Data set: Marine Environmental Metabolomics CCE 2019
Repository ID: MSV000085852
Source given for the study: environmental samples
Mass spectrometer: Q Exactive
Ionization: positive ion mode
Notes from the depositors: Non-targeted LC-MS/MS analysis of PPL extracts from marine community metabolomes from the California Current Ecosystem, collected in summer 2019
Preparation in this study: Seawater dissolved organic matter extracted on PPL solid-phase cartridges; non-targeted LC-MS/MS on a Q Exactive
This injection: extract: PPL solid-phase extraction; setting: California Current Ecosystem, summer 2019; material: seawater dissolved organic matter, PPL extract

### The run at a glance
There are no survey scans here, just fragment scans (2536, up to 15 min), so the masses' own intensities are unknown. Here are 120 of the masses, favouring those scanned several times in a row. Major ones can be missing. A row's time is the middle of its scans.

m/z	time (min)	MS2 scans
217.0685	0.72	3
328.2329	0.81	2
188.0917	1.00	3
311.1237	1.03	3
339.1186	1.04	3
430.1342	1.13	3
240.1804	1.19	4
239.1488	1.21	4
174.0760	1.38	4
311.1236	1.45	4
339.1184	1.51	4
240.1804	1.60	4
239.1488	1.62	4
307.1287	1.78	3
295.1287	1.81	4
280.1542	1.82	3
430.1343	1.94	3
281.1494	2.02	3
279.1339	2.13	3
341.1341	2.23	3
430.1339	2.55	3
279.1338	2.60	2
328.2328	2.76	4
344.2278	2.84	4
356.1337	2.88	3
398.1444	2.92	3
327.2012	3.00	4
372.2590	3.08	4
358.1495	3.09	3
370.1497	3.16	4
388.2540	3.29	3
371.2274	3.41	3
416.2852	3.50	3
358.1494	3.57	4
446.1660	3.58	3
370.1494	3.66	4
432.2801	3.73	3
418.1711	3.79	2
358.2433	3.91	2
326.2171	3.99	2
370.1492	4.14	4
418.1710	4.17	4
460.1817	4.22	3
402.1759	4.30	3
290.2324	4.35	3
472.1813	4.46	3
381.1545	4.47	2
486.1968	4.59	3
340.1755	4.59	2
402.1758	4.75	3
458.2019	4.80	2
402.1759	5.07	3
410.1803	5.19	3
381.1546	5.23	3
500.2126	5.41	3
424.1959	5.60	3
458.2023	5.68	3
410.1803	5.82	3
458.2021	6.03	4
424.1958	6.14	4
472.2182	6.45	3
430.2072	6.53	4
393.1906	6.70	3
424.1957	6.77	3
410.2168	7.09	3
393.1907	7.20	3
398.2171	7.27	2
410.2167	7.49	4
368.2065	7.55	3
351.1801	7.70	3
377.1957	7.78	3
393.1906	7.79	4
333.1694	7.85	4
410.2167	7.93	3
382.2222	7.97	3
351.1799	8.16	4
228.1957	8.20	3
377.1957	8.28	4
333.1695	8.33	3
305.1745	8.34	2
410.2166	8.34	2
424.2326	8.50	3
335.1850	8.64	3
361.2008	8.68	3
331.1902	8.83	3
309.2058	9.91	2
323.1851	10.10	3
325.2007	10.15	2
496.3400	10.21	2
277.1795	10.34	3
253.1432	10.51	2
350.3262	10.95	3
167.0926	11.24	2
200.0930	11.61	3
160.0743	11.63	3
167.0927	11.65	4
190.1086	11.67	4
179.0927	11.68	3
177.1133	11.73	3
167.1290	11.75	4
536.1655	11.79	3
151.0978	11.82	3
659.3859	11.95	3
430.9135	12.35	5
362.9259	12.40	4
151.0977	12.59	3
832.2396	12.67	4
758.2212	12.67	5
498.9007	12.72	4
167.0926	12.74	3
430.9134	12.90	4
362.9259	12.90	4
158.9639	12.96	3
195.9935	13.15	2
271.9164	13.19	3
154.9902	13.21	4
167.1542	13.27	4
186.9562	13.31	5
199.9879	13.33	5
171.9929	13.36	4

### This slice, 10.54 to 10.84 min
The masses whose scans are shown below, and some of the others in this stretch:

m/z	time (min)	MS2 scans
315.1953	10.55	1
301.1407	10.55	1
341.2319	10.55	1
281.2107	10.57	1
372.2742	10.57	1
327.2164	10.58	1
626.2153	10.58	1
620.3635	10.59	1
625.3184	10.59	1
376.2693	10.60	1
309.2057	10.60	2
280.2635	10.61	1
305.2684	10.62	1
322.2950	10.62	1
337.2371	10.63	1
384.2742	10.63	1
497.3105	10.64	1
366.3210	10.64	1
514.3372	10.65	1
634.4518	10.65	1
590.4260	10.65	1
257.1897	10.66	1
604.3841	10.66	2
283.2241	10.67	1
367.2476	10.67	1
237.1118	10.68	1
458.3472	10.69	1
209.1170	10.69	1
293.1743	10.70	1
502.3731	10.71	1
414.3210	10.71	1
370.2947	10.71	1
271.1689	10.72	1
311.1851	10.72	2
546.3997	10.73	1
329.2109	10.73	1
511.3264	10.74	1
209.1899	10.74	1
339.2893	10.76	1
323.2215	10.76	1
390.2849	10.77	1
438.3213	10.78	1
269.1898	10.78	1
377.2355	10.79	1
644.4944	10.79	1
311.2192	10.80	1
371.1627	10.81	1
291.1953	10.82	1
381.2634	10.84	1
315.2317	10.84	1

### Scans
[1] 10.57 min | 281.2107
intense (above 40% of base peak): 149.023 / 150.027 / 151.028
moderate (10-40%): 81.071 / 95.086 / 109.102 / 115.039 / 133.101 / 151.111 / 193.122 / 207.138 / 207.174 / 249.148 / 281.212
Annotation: Ion formula probably C17H29O3+.
Peaks:
  81.071 C6H9+
  95.086 C7H11+ loss of C10H18O3
  109.102 C8H13+ loss of C9H16O3
  115.039 C5H7O3+ loss of C12H22
  133.101 C10H13+ loss of C7H16O3
  151.111 C10H15O+ loss of C7H14O2
  193.122 C12H17O2+ loss of C5H12O
  207.138 C13H19O2+ loss of C4H10O
  207.174 C14H23O+ loss of C3H6O2
  281.212 C17H29O3+ precursor

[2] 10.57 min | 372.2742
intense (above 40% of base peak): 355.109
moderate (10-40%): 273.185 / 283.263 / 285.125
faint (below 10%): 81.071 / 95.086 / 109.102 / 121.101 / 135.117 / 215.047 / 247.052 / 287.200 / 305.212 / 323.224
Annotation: Ion formula probably C20H38NO5+. Some main peaks are unassigned, so the spectrum may be mixed.

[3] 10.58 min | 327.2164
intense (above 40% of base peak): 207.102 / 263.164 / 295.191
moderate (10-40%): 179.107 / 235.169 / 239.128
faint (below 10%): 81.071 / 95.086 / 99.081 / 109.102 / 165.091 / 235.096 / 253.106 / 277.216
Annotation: Ion formula probably C18H31O5+.
Peaks:
  179.107 C11H15O2+ loss of C7H16O3
  235.169 C15H23O2+ loss of C3H8O3
  239.128 C13H19O4+ loss of C5H12O
  263.164 C16H23O3+
  295.191 C17H27O4+ loss of CH4O

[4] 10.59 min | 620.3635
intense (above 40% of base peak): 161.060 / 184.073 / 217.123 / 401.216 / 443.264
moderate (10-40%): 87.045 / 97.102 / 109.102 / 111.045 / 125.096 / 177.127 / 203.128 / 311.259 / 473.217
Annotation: By mass alone: 125.096 C8H13O+, 111.045 C6H7O2+, 109.102 C8H13+, 97.102 C7H13+, 87.045 C4H7O2+. Formula: undetermined. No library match.

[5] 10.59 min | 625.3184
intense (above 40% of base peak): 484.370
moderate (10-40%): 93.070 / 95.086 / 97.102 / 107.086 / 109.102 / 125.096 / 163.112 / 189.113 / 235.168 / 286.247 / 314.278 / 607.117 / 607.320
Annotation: By mass alone: 163.112 C11H15O+, 125.096 C8H13O+, 109.102 C8H13+, 107.086 C8H11+, 97.102 C7H13+, 95.086 C7H11+, 93.070 C7H9+. Formula: undetermined. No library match.

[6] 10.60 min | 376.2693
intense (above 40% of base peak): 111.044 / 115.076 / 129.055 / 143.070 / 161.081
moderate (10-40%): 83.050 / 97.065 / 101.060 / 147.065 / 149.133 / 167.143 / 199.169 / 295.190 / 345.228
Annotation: Ion C19H38NO6+, likely [M+NH4]+ of C19H34O6; structure open. Likely class: Fatty Acyls.
Peaks:
  83.050 C5H7O+
  97.065 C6H9O+
  101.060 C5H9O2+
  111.044 C6H7O2+
  115.076 C6H11O2+
  129.055 C6H9O3+
  143.070 C7H11O3+
  147.065 C6H11O4+
  149.133 C11H17+
  161.081 C7H13O4+
  167.143 C11H19O+
  199.169 C12H23O2+ loss of C7H15NO4
  295.190 C17H27O4+
  345.228 C18H33O6+ loss of CH5N

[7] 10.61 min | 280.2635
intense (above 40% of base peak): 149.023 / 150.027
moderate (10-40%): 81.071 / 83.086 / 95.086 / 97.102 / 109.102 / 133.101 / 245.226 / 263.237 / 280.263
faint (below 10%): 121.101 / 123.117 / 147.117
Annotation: Ion formula probably C18H34NO+. Some main peaks are unassigned, so the spectrum may be mixed.

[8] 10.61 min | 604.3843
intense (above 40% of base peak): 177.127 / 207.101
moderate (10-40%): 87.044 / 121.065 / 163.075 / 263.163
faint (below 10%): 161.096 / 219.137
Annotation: Likely Cc1cc(CCC(=O)OCCOCCOCCOC(=O)CCc2cc(C)c(O)c(C(C)(C)C)c2)cc(C(C)(C)C)c1O (C34H50O8, [M+NH4]+). Likely class: Benzene and substituted derivatives.
Peaks:
  87.044 C4H7O2+
  121.065 C8H9O+
  163.075 C10H11O2+
  177.127 C12H17O+ (*Cc1cc(C)c(O)c(C(C)(C)C)c1)
Structure candidates for C34H50O8 [M+NH4]+, most likely first:
  Cc1cc(CCC(=O)OCCOCCOCCOC(=O)CCc2cc(C)c(O)c(C(C)(C)C)c2)cc(C(C)(C)C)c1O 0.85
  something else 0.15

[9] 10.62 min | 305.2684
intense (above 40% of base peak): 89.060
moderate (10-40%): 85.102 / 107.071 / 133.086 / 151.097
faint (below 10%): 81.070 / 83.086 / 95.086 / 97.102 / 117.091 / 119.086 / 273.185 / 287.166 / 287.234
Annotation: [M+H]+ of C17H36O4; a weak lead is 2-[2-(2-undecoxyethoxy)ethoxy]ethanol, CCCCCCCCCCCOCCOCCOCCO or something close to it. Likely class: Organooxygen compounds.
Peaks:
  85.102 C6H13+
  107.071 C4H11O3+ loss of C13H26O
  151.097 C6H15O4+ loss of C11H22

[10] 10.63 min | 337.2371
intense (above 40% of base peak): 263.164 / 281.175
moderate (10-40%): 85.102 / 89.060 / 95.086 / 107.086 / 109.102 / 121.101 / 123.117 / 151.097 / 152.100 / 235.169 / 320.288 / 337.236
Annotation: The ion is C20H33O4+.
Peaks:
  85.102 C6H13+
  95.086 C7H11+
  107.086 C8H11+
  109.102 C8H13+
  121.101 C9H13+
  123.117 C9H15+
  151.097 C6H15O4+ loss of C14H18
  235.169 C15H23O2+ loss of C5H10O2
  263.164 C16H23O3+ loss of C4H10O
  281.175 C16H25O4+ loss of C4H8
  337.236 C20H33O4+ precursor

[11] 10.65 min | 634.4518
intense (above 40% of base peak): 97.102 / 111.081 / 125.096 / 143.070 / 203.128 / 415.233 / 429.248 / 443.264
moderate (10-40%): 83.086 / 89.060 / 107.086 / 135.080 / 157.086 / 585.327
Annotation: Ion C33H64NO10+, likely [M+NH4]+ of C33H60O10; structure open.
Peaks:
  83.086 C6H11+
  89.060 C4H9O2+
  97.102 C7H13+
  107.086 C8H11+
  111.081 C7H11O+
  125.096 C8H13O+
  135.080 C9H11O+
  143.070 C7H11O3+
  157.086 C8H13O3+
  203.128 C10H19O4+

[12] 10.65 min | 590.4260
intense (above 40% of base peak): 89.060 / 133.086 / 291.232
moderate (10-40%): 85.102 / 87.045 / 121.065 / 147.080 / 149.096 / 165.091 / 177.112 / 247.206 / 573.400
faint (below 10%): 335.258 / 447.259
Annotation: [M+NH4]+ of C31H56O9; a weak lead is CCCCCCCCCc1ccc(OCCOCCOCCOCCOCCOCCOCCOCCO)cc1 or something close to it. Likely class: Phenol ethers.
Peaks:
  85.102 C6H13+
  87.045 C4H7O2+
  121.065 C8H9O+
  147.080 C10H11O+
  149.096 C10H13O+
  165.091 C10H13O2+
  247.206 C17H27O+
  291.232 C19H31O2+
  447.259 C22H39O9+ loss of C9H21N
  573.400 C31H57O9+ loss of NH3
Structure candidates for C31H56O9 [M+NH4]+, most likely first:
  CCCCCCCCCc1ccc(OCCOCCOCCOCCOCCOCCOCCOCCO)cc1 0.30
  CCCCCCC(C)(C)c1ccc(OCCOCCOCCOCCOCCOCCOCCOCCO)cc1 0.20
  something else 0.50

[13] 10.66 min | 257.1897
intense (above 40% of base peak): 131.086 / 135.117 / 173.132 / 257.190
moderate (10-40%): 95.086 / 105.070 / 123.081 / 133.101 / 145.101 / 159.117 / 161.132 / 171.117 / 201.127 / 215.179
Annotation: The ion is C18H25O+.
Peaks:
  95.086 C7H11+ loss of C11H14O
  105.070 C8H9+ loss of C10H16O
  123.081 C8H11O+ loss of C10H14
  131.086 C10H11+ loss of C8H14O
  133.101 C10H13+ loss of C8H12O
  135.117 C10H15+ loss of C8H10O
  145.101 C11H13+ loss of C7H12O
  159.117 C12H15+ loss of C6H10O
  161.132 C12H17+ loss of C6H8O
  171.117 C13H15+ loss of C5H10O
  173.132 C13H17+ loss of C5H8O
  201.127 C14H17O+ loss of C4H8
  215.179 C16H23+ loss of C2H2O
  257.190 C18H25O+ precursor

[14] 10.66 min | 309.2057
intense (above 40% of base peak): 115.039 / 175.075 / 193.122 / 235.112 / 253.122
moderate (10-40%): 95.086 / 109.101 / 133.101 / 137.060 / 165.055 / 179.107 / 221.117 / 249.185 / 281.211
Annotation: The ion is C18H29O4+. A better scan would help confirm this.
Peaks:
  95.086 C7H11+
  109.101 C8H13+
  115.039 C5H7O3+ loss of C13H22O
  133.101 C10H13+ loss of C8H16O4
  137.060 C8H9O2+ loss of C10H20O2
  165.055 C9H9O3+ loss of C9H20O
  179.107 C11H15O2+ loss of C7H14O2
  193.122 C12H17O2+ loss of C6H12O2
  249.185 C16H25O2+ loss of C2H4O2

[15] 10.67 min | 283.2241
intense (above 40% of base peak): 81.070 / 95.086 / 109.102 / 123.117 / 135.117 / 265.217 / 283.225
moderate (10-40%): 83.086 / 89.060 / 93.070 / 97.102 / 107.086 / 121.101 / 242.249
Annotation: By mass alone: 89.060 C4H9O2+, 83.086 C6H11+, 81.070 C6H9+. Ranked ion formulas (unconfirmed): C15H32NaO3+ 0.25. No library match.

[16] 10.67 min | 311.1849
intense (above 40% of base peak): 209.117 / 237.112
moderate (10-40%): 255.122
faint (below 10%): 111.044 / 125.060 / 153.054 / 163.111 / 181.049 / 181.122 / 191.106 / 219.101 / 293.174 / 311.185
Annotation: Ion formula probably C17H27O5+.
Peaks:
  111.044 C6H7O2+
  153.054 C8H9O3+ loss of C9H18O2
  181.049 C9H9O4+ loss of C8H18O
  191.106 C12H15O2+ loss of C5H12O3
  209.117 C12H17O3+ loss of C5H10O2
  311.185 C17H27O5+ precursor

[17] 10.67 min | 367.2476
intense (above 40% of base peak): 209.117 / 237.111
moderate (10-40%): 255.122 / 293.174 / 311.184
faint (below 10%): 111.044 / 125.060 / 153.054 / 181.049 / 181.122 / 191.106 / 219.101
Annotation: Ion formula probably C21H35O5+. A better scan would help confirm this.

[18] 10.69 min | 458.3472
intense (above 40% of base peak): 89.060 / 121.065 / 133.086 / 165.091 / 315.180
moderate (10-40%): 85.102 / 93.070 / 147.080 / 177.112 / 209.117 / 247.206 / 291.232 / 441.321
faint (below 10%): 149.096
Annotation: Ion C25H48NO6+, likely [M+NH4]+ of C25H44O6; structure open. Likely class: Benzene and substituted derivatives.
Peaks:
  85.102 C6H13+
  93.070 C7H9+
  121.065 C8H9O+
  147.080 C10H11O+
  149.096 C10H13O+
  165.091 C10H13O2+
  209.117 C12H17O3+
  247.206 C17H27O+
  315.180 C16H27O6+ loss of C9H21N
  441.321 C25H45O6+ loss of NH3
Structure candidates for C25H44O6 [M+NH4]+, most likely first:
  CCCCCCC(C)(C)c1ccc(OCCOCCOCCOCCOCCO)cc1 0.28
  CCCCCCCCCc1ccc(OCCOCCOCCOCCOCCO)cc1 0.14
  something else 0.58

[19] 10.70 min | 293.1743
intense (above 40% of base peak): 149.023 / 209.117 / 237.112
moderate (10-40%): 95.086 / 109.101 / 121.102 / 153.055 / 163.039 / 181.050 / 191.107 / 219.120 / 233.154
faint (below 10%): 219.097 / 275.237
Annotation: Ion C17H25O4+, likely [M+H]+ of C17H24O4; structure open.
Peaks:
  95.086 C7H11+ loss of C10H14O4
  109.101 C8H13+ loss of C9H12O4
  121.102 C9H13+ loss of C8H12O4
  149.023 C8H5O3+ loss of C9H20O
  153.055 C8H9O3+ loss of C9H16O
  163.039 C9H7O3+ loss of C8H18O
  181.050 C9H9O4+ loss of C8H16
  191.107 C12H15O2+ loss of C5H10O2
  209.117 C12H17O3+ loss of C5H8O
  233.154 C15H21O2+ loss of C2H4O2
  237.112 C13H17O4+ loss of C4H8

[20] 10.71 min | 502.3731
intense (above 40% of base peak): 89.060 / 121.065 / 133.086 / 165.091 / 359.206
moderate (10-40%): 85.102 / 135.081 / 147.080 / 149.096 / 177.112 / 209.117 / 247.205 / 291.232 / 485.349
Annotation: Ion C27H52NO7+, likely [M+NH4]+ of C27H48O7; structure open. Likely class: Benzene and substituted derivatives.
Peaks:
  85.102 C6H13+
  121.065 C8H9O+
  135.081 C9H11O+
  147.080 C10H11O+
  149.096 C10H13O+
  165.091 C10H13O2+
  209.117 C12H17O3+
  247.205 C17H27O+
  485.349 C27H49O7+ loss of NH3
Structure candidates for C27H48O7 [M+NH4]+, most likely first:
  CCCCCCC(C)(C)c1ccc(OCCOCCOCCOCCOCCOCCO)cc1 0.21
  CCCCCCCCCc1ccc(OCCOCCOCCOCCOCCOCCO)cc1 0.14
  something else 0.65

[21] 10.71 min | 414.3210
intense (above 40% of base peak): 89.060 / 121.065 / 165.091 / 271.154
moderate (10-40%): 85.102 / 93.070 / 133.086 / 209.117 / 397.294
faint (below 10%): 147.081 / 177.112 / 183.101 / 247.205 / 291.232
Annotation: Ion C23H44NO5+, likely [M+NH4]+ of C23H40O5; structure open.
Peaks:
  85.102 C6H13+
  93.070 C7H9+
  121.065 C8H9O+
  147.081 C10H11O+
  165.091 C10H13O2+
  183.101 C10H15O3+
  209.117 C12H17O3+
  271.154 C14H23O5+ loss of C9H21N

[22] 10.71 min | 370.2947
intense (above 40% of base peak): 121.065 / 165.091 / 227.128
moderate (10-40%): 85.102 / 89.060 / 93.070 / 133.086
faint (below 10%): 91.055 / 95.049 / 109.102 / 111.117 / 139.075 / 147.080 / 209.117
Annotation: Ion C21H40NO4+, likely [M+NH4]+ of C21H36O4; structure open. Likely class: Phenol ethers.
Peaks:
  85.102 C6H13+
  93.070 C7H9+
  111.117 C8H15+
  121.065 C8H9O+
  139.075 C8H11O2+
  147.080 C10H11O+
  165.091 C10H13O2+
  227.128 C12H19O4+ loss of C9H21N
Structure candidates for C21H36O4 [M+NH4]+, most likely first:
  CCCCCCC(C)(C)c1ccc(OCCOCCOCCO)cc1 0.29
  something else 0.71

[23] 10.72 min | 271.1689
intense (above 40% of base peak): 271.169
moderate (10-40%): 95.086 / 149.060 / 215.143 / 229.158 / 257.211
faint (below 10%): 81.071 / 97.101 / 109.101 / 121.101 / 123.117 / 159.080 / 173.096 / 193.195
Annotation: The ion is C18H23O2+.
Peaks:
  81.071 C6H9+ loss of C12H14O2
  95.086 C7H11+ loss of C11H12O2
  97.101 C7H13+ loss of C11H10O2
  109.101 C8H13+ loss of C10H10O2
  121.101 C9H13+ loss of C9H10O2
  123.117 C9H15+ loss of C9H8O2
  149.060 C9H9O2+ loss of C9H14
  159.080 C11H11O+ loss of C7H12O
  173.096 C12H13O+ loss of C6H10O
  215.143 C15H19O+ loss of C3H4O
  229.158 C16H21O+ loss of C2H2O
  271.169 C18H23O2+ precursor

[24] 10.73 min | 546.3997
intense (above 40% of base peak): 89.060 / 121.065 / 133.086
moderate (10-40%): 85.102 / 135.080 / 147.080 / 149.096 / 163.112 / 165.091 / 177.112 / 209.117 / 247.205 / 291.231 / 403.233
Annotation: [M+NH4]+ of C29H52O8; a weak lead is CCCCCCCCCc1ccc(OCCOCCOCCOCCOCCOCCOCCO)cc1 or something close to it.
Peaks:
  85.102 C6H13+
  121.065 C8H9O+
  135.080 C9H11O+
  147.080 C10H11O+
  149.096 C10H13O+
  163.112 C11H15O+
  165.091 C10H13O2+
  209.117 C12H17O3+
  247.205 C17H27O+
  403.233 C20H35O8+ loss of C9H21N
Structure candidates for C29H52O8 [M+NH4]+, most likely first:
  CCCCCCCCCc1ccc(OCCOCCOCCOCCOCCOCCOCCO)cc1 0.23
  CCCCCCC(C)(C)c1ccc(OCCOCCOCCOCCOCCOCCOCCO)cc1 0.11
  CCCCCCCCCc1ccccc1OCCOCCOCCOCCOCCOCCOCCO 0.05
  CCC(C)CCC(CC)c1ccc(OCCOCCOCCOCCOCCOCCOCCO)cc1 0.04
  something else 0.57

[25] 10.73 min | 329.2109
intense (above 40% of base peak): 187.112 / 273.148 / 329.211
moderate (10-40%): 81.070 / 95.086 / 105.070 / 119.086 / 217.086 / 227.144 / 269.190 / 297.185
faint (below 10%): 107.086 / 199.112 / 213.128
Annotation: The ion is C21H29O3+.
Peaks:
  81.070 C6H9+
  95.086 C7H11+
  105.070 C8H9+
  107.086 C8H11+
  119.086 C9H11+
  187.112 C13H15O+ loss of C8H14O2
  199.112 C14H15O+ loss of C7H14O2
  213.128 C15H17O+ loss of C6H12O2
  217.086 C13H13O3+ loss of C8H16
  227.144 C16H19O+ loss of C5H10O2
  269.190 C19H25O+ loss of C2H4O2
  273.148 C17H21O3+ loss of C4H8
  297.185 C20H25O2+ loss of CH4O
  329.211 C21H29O3+ precursor

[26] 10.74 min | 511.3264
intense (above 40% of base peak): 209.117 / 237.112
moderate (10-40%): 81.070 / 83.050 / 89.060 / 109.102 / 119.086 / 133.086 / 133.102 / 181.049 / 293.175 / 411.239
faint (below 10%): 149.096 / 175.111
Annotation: Ion formula probably C28H47O8+.
Peaks:
  81.070 C6H9+
  83.050 C5H7O+
  109.102 C8H13+
  119.086 C9H11+
  133.102 C10H13+
  149.096 C10H13O+
  181.049 C9H9O4+
  209.117 C12H17O3+
  237.112 C13H17O4+
  293.175 C17H25O4+
  411.239 C22H35O7+ loss of C6H12O
Structure candidates for C28H46O8 [M+H]+, most likely first:
  Pladienolide F, CCC(O)C(C)C1OC1CC(C)(O)C=CC=C(C)C1OC(=O)CC(O)CCC(C)(O)C(O)C=CC1C 0.10
  Pladienolide G, CCC(O)C(C)(O)C1OC1CC(C)C=CC=C(C)C1OC(=O)CC(O)CCC(C)(O)C(O)C=CC1C 0.04
  something else 0.86

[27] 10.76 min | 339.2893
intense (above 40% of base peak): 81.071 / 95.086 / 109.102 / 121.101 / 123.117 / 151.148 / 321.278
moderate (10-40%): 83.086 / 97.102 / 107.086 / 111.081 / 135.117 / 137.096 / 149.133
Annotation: The ion is C21H39O3+.
Peaks:
  81.071 C6H9+
  83.086 C6H11+
  95.086 C7H11+
  97.102 C7H13+
  107.086 C8H11+
  109.102 C8H13+
  111.081 C7H11O+
  121.101 C9H13+
  123.117 C9H15+
  135.117 C10H15+
  137.096 C9H13O+
  149.133 C11H17+ loss of C10H22O3
  151.148 C11H19+ loss of C10H20O3

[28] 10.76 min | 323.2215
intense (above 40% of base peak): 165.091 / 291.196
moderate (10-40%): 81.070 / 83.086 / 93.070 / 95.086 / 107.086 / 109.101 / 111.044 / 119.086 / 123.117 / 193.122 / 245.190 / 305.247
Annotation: Ion C19H31O4+, likely [M+H]+ of C19H30O4; structure open.
Peaks:
  81.070 C6H9+
  83.086 C6H11+
  93.070 C7H9+
  95.086 C7H11+
  107.086 C8H11+
  109.101 C8H13+
  111.044 C6H7O2+
  119.086 C9H11+
  123.117 C9H15+
  165.091 C10H13O2+ loss of C9H18O2
  193.122 C12H17O2+ loss of C7H14O2
  245.190 C17H25O+ loss of C2H6O3
  291.196 C18H27O3+ loss of CH4O

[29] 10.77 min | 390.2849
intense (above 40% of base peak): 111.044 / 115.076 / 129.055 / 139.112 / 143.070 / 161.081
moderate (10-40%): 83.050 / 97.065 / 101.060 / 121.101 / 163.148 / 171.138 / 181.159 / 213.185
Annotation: Ion C20H40NO6+, likely [M+NH4]+ of C20H36O6; structure open. Likely class: Fatty Acyls.
Peaks:
  83.050 C5H7O+
  97.065 C6H9O+
  101.060 C5H9O2+
  111.044 C6H7O2+
  115.076 C6H11O2+
  121.101 C9H13+
  129.055 C6H9O3+
  139.112 C9H15O+
  143.070 C7H11O3+
  161.081 C7H13O4+
  163.148 C12H19+
  171.138 C10H19O2+
  181.159 C12H21O+
  213.185 C13H25O2+ loss of C7H15NO4

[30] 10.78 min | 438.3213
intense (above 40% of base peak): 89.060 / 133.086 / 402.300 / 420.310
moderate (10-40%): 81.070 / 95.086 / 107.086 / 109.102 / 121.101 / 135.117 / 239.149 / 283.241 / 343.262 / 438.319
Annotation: The ion is C25H44NO5+.
Peaks:
  81.070 C6H9+
  95.086 C7H11+
  107.086 C8H11+
  109.102 C8H13+
  121.101 C9H13+
  135.117 C10H15+
  402.300 C25H40NO3+ loss of 2 H2O
  438.319 C25H44NO5+ precursor

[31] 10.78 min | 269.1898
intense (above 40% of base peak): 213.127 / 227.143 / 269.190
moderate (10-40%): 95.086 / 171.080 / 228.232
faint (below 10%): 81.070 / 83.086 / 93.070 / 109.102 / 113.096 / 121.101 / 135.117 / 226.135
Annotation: The ion is C19H25O+.
Peaks:
  81.070 C6H9+ loss of C13H16O
  83.086 C6H11+ loss of C13H14O
  93.070 C7H9+ loss of C12H16O
  95.086 C7H11+ loss of C12H14O
  109.102 C8H13+ loss of C11H12O
  113.096 C7H13O+ loss of C12H12
  121.101 C9H13+ loss of C10H12O
  135.117 C10H15+ loss of C9H10O
  171.080 C12H11O+ loss of C7H14
  213.127 C15H17O+ loss of C4H8
  227.143 C16H19O+ loss of C3H6
  269.190 C19H25O+ precursor
Structure candidates for C19H24O [M+H]+, most likely first:
  CC1CCCC2(C)C1=CC(=O)c1cc(C(C)C)ccc12 0.10
  something else 0.90

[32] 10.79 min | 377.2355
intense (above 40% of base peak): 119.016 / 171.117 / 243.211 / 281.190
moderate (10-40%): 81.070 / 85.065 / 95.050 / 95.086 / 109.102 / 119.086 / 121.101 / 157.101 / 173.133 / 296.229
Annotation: Ion C19H37O5S+, likely [M+H]+ of C19H36O5S; structure open. Likely class: Carboxylic acids and derivatives. A better scan would help confirm this.
Peaks:
  81.070 C6H9+
  85.065 C5H9O+
  95.050 C6H7O+
  95.086 C7H11+
  109.102 C8H13+
  119.016 C4H7O2S+
  119.086 C9H11+
  121.101 C9H13+
  157.101 C12H13+
  171.117 C13H15+
  173.133 C13H17+
  243.211 C18H27+

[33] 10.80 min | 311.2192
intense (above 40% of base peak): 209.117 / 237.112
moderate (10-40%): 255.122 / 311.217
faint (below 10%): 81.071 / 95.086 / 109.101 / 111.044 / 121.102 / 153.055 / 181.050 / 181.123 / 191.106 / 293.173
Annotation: Ion formula probably C16H32NaO4+. A better scan would help confirm this. Some main peaks are unassigned, so the spectrum may be mixed.

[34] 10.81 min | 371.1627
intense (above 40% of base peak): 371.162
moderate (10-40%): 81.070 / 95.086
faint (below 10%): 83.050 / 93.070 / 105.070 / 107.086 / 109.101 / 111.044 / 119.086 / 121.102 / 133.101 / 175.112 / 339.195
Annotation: Likely siloxane background ion. A better scan would help confirm this.

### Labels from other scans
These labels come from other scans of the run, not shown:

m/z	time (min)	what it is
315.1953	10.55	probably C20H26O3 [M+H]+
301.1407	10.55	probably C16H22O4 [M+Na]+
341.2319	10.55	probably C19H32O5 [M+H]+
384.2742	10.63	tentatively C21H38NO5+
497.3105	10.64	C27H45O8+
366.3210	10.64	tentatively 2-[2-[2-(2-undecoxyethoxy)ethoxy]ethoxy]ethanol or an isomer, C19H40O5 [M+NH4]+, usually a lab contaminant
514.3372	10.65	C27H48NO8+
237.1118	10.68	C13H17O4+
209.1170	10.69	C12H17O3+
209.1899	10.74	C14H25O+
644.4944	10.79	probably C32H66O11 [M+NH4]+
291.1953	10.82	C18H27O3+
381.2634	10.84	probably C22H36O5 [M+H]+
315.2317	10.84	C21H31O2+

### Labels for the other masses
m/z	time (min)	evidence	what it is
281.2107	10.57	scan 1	tentatively C17H29O3+
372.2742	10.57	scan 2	tentatively C20H38NO5+ (the spectrum may be mixed)
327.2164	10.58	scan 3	tentatively C18H31O5+
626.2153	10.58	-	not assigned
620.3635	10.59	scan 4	not assigned
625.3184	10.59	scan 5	not assigned
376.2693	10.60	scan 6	probably C19H34O6 [M+NH4]+
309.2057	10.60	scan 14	probably C18H29O4+
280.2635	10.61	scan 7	tentatively C18H34NO+ (the spectrum may be mixed)
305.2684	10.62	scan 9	tentatively 2-[2-(2-undecoxyethoxy)ethoxy]ethanol or an isomer, C17H36O4 [M+H]+, usually a lab contaminant
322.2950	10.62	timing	probably [M+NH4]+ of the molecule that gives 305.2684 (tentatively 2-[2-(2-undecoxyethoxy)ethoxy]ethanol or an isomer), usually a lab contaminant
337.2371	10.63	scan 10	C20H33O4+
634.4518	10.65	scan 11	probably C33H60O10 [M+NH4]+, in a PEG-type series, so probably a contaminant
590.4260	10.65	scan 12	tentatively CCCCCCCCCc1ccc(OCCOCCOCCOCCOCCOCCOCCOCCO)cc1 or an isomer, C31H56O9 [M+NH4]+, usually a lab contaminant
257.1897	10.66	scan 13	C18H25O+
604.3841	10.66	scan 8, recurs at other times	likely Cc1cc(CCC(=O)OCCOCCOCCOC(=O)CCc2cc(C)c(O)c(C(C)(C)C)c2)cc(C(C)(C)C)c1O, C34H50O8 [M+NH4]+, usually a lab contaminant (perhaps background, or a peak's tail)
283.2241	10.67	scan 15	not assigned
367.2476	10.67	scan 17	tentatively C21H35O5+
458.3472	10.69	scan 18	probably C25H44O6 [M+NH4]+, in a PEG-type series, so probably a contaminant
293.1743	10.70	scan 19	probably C17H24O4 [M+H]+
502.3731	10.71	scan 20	probably C27H48O7 [M+NH4]+, in a PEG-type series, so probably a contaminant
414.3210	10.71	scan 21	probably C23H40O5 [M+NH4]+, in a PEG-type series, so probably a contaminant
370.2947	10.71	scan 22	probably C21H36O4 [M+NH4]+, in a PEG-type series, so probably a contaminant
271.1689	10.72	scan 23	C18H23O2+
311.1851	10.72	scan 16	tentatively C17H27O5+
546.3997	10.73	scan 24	tentatively CCCCCCCCCc1ccc(OCCOCCOCCOCCOCCOCCOCCO)cc1 or an isomer, C29H52O8 [M+NH4]+, usually a lab contaminant
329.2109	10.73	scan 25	C21H29O3+
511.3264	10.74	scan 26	tentatively C28H47O8+
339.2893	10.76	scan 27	C21H39O3+
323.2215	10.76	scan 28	probably C19H30O4 [M+H]+
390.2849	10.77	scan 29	probably C20H36O6 [M+NH4]+
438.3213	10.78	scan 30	C25H44NO5+
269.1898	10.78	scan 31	C19H25O+
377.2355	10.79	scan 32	probably C19H36O5S [M+H]+
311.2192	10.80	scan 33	tentatively C16H32NaO4+ (the spectrum may be mixed)
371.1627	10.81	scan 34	probably a siloxane background ion

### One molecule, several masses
- At 10.62 min, 2 masses probably come from one molecule, tentatively 2-[2-(2-undecoxyethoxy)ethoxy]ethanol or an isomer (C17H36O4), usually a lab contaminant: 305.2684 [M+H]+ and 322.2950 [M+NH4]+.